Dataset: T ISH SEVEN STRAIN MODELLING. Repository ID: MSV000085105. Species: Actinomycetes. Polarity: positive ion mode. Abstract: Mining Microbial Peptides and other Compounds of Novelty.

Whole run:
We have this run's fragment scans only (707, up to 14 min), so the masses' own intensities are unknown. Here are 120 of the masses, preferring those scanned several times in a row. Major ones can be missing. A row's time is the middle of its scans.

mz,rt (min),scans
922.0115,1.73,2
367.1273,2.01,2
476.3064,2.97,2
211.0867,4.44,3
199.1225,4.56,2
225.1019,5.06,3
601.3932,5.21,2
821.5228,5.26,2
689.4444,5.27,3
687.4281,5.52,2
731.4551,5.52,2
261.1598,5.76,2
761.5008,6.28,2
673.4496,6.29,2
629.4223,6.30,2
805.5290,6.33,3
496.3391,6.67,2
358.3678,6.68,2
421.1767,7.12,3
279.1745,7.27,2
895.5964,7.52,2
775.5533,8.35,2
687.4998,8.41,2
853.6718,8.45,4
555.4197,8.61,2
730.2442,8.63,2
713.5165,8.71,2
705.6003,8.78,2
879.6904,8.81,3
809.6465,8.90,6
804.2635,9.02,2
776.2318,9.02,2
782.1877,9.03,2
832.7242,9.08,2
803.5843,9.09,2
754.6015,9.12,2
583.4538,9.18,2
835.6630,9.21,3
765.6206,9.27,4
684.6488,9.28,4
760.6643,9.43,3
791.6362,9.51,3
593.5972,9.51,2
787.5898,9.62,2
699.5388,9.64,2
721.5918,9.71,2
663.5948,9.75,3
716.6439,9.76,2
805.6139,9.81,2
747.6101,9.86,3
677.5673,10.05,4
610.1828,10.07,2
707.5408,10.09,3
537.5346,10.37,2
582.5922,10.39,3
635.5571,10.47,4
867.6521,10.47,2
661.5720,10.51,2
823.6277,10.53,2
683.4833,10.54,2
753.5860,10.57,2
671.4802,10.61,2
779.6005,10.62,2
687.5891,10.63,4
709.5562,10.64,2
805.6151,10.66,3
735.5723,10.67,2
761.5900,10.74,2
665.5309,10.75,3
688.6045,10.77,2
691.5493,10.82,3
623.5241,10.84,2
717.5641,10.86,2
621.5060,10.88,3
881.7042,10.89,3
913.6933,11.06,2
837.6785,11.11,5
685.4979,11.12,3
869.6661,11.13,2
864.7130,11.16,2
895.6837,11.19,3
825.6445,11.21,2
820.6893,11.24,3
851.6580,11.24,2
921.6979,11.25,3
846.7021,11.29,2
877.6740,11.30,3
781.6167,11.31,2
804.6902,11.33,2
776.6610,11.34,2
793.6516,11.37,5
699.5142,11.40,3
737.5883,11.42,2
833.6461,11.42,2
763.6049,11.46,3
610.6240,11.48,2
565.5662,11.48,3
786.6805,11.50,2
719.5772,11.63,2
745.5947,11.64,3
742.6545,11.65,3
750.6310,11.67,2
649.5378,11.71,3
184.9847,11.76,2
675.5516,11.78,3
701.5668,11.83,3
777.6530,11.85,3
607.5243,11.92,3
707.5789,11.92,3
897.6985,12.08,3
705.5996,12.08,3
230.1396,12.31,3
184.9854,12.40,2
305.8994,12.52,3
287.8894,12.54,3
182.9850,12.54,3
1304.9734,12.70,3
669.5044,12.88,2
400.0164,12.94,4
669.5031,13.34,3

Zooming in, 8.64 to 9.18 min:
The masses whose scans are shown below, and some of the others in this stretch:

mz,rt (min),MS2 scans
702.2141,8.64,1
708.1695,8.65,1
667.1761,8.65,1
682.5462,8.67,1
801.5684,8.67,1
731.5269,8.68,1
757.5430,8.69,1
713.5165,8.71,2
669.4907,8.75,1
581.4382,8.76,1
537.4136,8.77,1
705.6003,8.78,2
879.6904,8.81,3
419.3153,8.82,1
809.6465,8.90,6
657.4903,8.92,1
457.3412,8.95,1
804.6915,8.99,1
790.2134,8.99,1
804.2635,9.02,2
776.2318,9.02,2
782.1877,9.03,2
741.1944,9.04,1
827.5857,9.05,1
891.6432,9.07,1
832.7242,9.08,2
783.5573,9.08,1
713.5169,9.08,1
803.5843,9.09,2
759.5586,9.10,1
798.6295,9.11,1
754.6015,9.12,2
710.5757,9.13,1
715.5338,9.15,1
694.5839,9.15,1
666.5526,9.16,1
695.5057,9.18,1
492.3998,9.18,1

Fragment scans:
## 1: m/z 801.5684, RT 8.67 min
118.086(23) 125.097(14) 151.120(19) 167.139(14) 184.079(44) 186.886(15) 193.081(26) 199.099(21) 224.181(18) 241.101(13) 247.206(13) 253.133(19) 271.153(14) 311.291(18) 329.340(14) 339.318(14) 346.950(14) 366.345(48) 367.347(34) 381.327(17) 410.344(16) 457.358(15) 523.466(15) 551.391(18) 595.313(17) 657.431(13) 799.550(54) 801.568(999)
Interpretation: Low-mass fragments fit 125.097 C8H13O+, 118.086 C5H12NO2+.

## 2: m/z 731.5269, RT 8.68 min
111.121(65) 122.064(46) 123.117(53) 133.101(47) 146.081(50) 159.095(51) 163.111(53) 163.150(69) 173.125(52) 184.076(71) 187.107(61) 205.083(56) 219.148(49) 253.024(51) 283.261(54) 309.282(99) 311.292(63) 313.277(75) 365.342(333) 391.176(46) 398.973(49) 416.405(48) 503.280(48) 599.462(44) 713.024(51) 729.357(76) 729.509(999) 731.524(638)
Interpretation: Tentative composition C38H76NaO11+. Another ion of the same compound would help confirm this.

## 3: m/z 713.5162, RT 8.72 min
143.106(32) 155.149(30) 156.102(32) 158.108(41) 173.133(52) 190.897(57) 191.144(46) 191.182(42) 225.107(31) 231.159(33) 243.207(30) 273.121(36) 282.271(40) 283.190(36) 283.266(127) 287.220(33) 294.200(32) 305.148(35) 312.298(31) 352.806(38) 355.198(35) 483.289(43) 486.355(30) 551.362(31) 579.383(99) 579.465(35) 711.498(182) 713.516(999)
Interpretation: Low-mass fragments fit 173.133 C13H17+.

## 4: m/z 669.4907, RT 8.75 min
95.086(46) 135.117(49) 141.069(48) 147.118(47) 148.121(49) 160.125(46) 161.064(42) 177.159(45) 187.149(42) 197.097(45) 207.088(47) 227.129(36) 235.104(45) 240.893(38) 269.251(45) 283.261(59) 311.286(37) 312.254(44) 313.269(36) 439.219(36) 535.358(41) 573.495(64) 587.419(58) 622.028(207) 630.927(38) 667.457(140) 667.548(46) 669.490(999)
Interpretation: Low-mass fragments fit 141.069 C11H9+, 135.117 C10H15+, 95.086 C7H11+.

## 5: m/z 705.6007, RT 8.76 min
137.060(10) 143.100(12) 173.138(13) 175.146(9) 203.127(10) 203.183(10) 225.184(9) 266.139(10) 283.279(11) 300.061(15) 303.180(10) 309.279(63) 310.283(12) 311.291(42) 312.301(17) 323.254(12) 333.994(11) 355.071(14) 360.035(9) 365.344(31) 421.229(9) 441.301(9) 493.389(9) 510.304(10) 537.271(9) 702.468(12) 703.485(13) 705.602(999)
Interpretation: Tentative composition C44H81O6+.

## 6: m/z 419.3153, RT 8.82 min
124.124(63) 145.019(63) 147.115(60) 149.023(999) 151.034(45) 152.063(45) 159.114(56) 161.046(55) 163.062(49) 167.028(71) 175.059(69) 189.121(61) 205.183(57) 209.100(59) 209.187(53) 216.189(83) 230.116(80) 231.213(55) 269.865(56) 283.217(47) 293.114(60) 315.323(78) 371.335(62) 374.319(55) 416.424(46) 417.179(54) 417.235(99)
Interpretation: Tentative composition C26H43O4+.
Assigned peaks:
  m/z 149.023 C8H5O3+

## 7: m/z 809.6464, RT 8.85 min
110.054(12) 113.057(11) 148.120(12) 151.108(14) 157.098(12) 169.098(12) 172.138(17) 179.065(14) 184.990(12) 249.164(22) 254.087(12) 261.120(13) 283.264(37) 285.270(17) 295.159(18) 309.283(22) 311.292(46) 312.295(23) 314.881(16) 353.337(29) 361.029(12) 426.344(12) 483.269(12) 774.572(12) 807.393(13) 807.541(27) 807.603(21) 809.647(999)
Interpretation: Tentative composition C46H90NaO9+. Another ion of the same compound would help confirm this.

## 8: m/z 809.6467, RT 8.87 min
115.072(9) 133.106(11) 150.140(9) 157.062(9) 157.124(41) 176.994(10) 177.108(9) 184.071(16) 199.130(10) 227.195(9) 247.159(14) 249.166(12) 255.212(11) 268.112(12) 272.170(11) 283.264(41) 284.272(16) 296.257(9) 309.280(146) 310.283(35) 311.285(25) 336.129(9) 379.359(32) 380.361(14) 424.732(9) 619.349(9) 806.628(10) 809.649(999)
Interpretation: Tentative composition C46H90NaO9+. Another ion of the same compound would help confirm this.
Assigned peaks:
  m/z 809.649 C46H90NaO9+ precursor
  m/z 379.359 C25H47O2+
  m/z 309.280 C20H37O2+
  m/z 283.264 C18H35O2+
  m/z 255.212 C19H27+
  m/z 199.130 C9H20NaO3+

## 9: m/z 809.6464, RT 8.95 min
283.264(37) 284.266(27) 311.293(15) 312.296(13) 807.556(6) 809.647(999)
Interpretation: Tentatively CCCCCCCCCCCCCCCCCC(=O)OCCOCCOCCOCCOCCOCCOC(=O)CCCCCCCCCCCCCCC or a related isomer (C46H90O9, [M+Na]+). Another ion of the same compound would help confirm this.
Assigned peaks:
  m/z 809.647 C46H90NaO9+ precursor
  m/z 311.293 C20H39O2+
  m/z 283.264 C18H35O2+

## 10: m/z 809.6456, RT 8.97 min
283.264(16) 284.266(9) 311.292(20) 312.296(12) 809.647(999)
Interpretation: Tentatively CCCCCCCCCCCCCCCCCC(=O)OCCOCCOCCOCCOCCOCCOC(=O)CCCCCCCCCCCCCCC or a related isomer (C46H90O9, [M+Na]+). Another ion of the same compound would help confirm this.
Assigned peaks:
  m/z 809.647 C46H90NaO9+ precursor
  m/z 311.292 C20H39O2+
  m/z 283.264 C18H35O2+

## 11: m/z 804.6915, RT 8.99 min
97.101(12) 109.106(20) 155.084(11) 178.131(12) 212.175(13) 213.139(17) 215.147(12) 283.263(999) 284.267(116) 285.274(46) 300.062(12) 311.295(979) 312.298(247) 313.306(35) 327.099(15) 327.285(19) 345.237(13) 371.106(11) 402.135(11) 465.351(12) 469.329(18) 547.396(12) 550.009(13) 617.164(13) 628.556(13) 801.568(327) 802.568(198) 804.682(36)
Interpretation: [M+NH4]+ of C46H90O9; probably CCCCCCCCCCCCCCCCCC(=O)OCCOCCOCCOCCOCCOCCOC(=O)CCCCCCCCCCCCCCC or a near isomer.
Assigned peaks:
  m/z 804.682 C46H94NO9+ precursor
  m/z 311.295 C20H39O2+
  m/z 283.263 C18H35O2+

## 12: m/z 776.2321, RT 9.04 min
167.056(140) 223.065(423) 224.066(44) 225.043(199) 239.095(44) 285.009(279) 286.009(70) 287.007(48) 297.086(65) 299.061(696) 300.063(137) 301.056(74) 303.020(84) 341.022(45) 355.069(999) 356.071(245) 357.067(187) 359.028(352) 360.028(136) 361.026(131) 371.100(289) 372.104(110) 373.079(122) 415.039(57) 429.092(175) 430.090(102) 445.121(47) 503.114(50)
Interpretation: Likely siloxane background ion.

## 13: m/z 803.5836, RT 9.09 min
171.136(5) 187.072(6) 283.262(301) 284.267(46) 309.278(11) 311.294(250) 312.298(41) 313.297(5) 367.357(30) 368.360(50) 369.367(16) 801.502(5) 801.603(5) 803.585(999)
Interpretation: Likely formula C42H84O12 ([M+Na]+, ion C42H84NaO12+). Another ion of the same compound would help confirm this.
Assigned peaks:
  m/z 803.585 C42H84NaO12+ precursor
  m/z 367.357 C24H47O2+
  m/z 311.294 C20H39O2+
  m/z 283.262 C18H35O2+

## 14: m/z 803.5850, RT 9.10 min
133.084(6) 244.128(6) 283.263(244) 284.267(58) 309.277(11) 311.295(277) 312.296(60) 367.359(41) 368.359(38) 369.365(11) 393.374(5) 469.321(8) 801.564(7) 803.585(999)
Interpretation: Likely formula C42H84O12 ([M+Na]+, ion C42H84NaO12+). Another ion of the same compound would help confirm this.
Assigned peaks:
  m/z 803.585 C42H84NaO12+ precursor
  m/z 367.359 C24H47O2+
  m/z 311.295 C20H39O2+
  m/z 283.263 C18H35O2+

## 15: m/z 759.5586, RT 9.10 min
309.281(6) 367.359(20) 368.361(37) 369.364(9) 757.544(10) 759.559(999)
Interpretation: Tentative composition C40H80NaO11+.
Assigned peaks:
  m/z 759.559 C40H80NaO11+ precursor
  m/z 367.359 C24H47O2+
Ranked candidates for C40H80O11 [M+Na]+:
  CCCCCCCCCCCCCCCCCCCCCC(=O)OCCOCCOCCOCCOCCOCCOCCOCCOCCO (in silico): 0.21
  none of these: 0.79

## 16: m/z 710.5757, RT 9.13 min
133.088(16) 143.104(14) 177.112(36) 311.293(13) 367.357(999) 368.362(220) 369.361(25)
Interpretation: Tentatively CCCCCCCCCCCCCCCCCCCCCC(=O)OCCOCCOCCOCCOCCOCCOCCOCCO or a related isomer (C38H76O10, [M+NH4]+).
Assigned peaks:
  m/z 367.357 C24H47O2+

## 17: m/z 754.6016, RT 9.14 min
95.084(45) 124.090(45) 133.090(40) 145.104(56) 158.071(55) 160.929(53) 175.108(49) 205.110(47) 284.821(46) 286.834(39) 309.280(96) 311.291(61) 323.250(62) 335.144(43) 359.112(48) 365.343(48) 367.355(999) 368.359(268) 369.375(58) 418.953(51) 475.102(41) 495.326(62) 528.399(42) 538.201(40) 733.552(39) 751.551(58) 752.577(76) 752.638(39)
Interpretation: Likely formula C40H80O11 ([M+NH4]+, ion C40H84NO11+). A better scan would help confirm this.
Assigned peaks:
  m/z 367.355 C24H47O2+
  m/z 365.343 C24H45O2+
  m/z 309.280 C20H37O2+
Ranked candidates for C40H80O11 [M+NH4]+:
  CCCCCCCCCCCCCCCCCCCCCC(=O)OCCOCCOCCOCCOCCOCCOCCOCCOCCO (in silico): 0.16
  none of these: 0.84

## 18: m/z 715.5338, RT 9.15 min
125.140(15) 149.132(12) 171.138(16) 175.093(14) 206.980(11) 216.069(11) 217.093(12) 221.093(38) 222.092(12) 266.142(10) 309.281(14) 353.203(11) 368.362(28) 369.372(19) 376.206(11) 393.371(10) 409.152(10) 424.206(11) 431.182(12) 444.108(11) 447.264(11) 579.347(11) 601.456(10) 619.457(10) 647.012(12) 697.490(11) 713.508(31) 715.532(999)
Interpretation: Comes out with scan 16, and the two masses fit one molecule, C38H76O10, as [M+NH4]+ there and [M+Na]+ here. So this ion is probably C38H76NaO10+.

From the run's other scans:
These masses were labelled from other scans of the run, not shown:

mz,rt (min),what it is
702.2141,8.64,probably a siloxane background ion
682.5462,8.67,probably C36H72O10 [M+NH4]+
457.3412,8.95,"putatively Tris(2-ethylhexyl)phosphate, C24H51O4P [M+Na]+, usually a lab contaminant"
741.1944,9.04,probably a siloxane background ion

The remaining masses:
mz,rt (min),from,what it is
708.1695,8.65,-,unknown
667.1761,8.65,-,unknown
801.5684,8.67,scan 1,unknown
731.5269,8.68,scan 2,"tentatively C38H76NaO11+, in a PEG-type series, so probably a contaminant"
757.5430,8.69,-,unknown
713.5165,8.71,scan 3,unknown
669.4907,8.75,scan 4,unknown
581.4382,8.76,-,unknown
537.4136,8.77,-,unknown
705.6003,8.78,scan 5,tentatively C44H81O6+
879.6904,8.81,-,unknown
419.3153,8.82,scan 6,tentatively C26H43O4+
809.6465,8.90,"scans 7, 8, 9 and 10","tentatively CCCCCCCCCCCCCCCCCC(=O)OCCOCCOCCOCCOCCOCCOC(=O)CCCCCCCCCCCCCCC or an isomer, C46H90O9 [M+Na]+, usually a lab contaminant"
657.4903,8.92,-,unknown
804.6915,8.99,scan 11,"likely CCCCCCCCCCCCCCCCCC(=O)OCCOCCOCCOCCOCCOCCOC(=O)CCCCCCCCCCCCCCC or an isomer, C46H90O9 [M+NH4]+, usually a lab contaminant"
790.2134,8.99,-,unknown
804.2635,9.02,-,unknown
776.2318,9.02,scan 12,probably a siloxane background ion
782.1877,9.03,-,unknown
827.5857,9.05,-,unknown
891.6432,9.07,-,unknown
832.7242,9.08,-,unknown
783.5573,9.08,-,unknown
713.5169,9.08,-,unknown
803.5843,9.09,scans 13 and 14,probably C42H84O12 [M+Na]+
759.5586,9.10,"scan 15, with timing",probably [M+Na]+ of the molecule that gives 754.6015 (C40H80O11)
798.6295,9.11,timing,probably [M+NH4]+ of the molecule that gives 803.5843 (C42H84O12)
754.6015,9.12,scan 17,probably C40H80O11 [M+NH4]+
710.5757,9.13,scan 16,"tentatively CCCCCCCCCCCCCCCCCCCCCC(=O)OCCOCCOCCOCCOCCOCCOCCOCCO or an isomer, C38H76O10 [M+NH4]+, usually a lab contaminant"
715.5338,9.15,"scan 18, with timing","probably [M+Na]+ of the molecule that gives 710.5757 (C38H76O10), usually a lab contaminant"
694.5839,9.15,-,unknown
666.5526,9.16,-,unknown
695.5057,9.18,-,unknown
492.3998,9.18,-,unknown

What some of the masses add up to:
- At 9.09 min, 2 masses probably come from one molecule, C42H84O12: 803.5843 [M+Na]+ and 798.6295 [M+NH4]+.
- At 9.12 min, 2 masses probably come from one molecule, C40H80O11: 754.6015 [M+NH4]+ and 759.5586 [M+Na]+.
- At 9.13 min, 2 masses probably come from one molecule, tentatively CCCCCCCCCCCCCCCCCCCCCC(=O)OCCOCCOCCOCCOCCOCCOCCOCCO or an isomer (C38H76O10), usually a lab contaminant: 710.5757 [M+NH4]+ and 715.5338 [M+Na]+.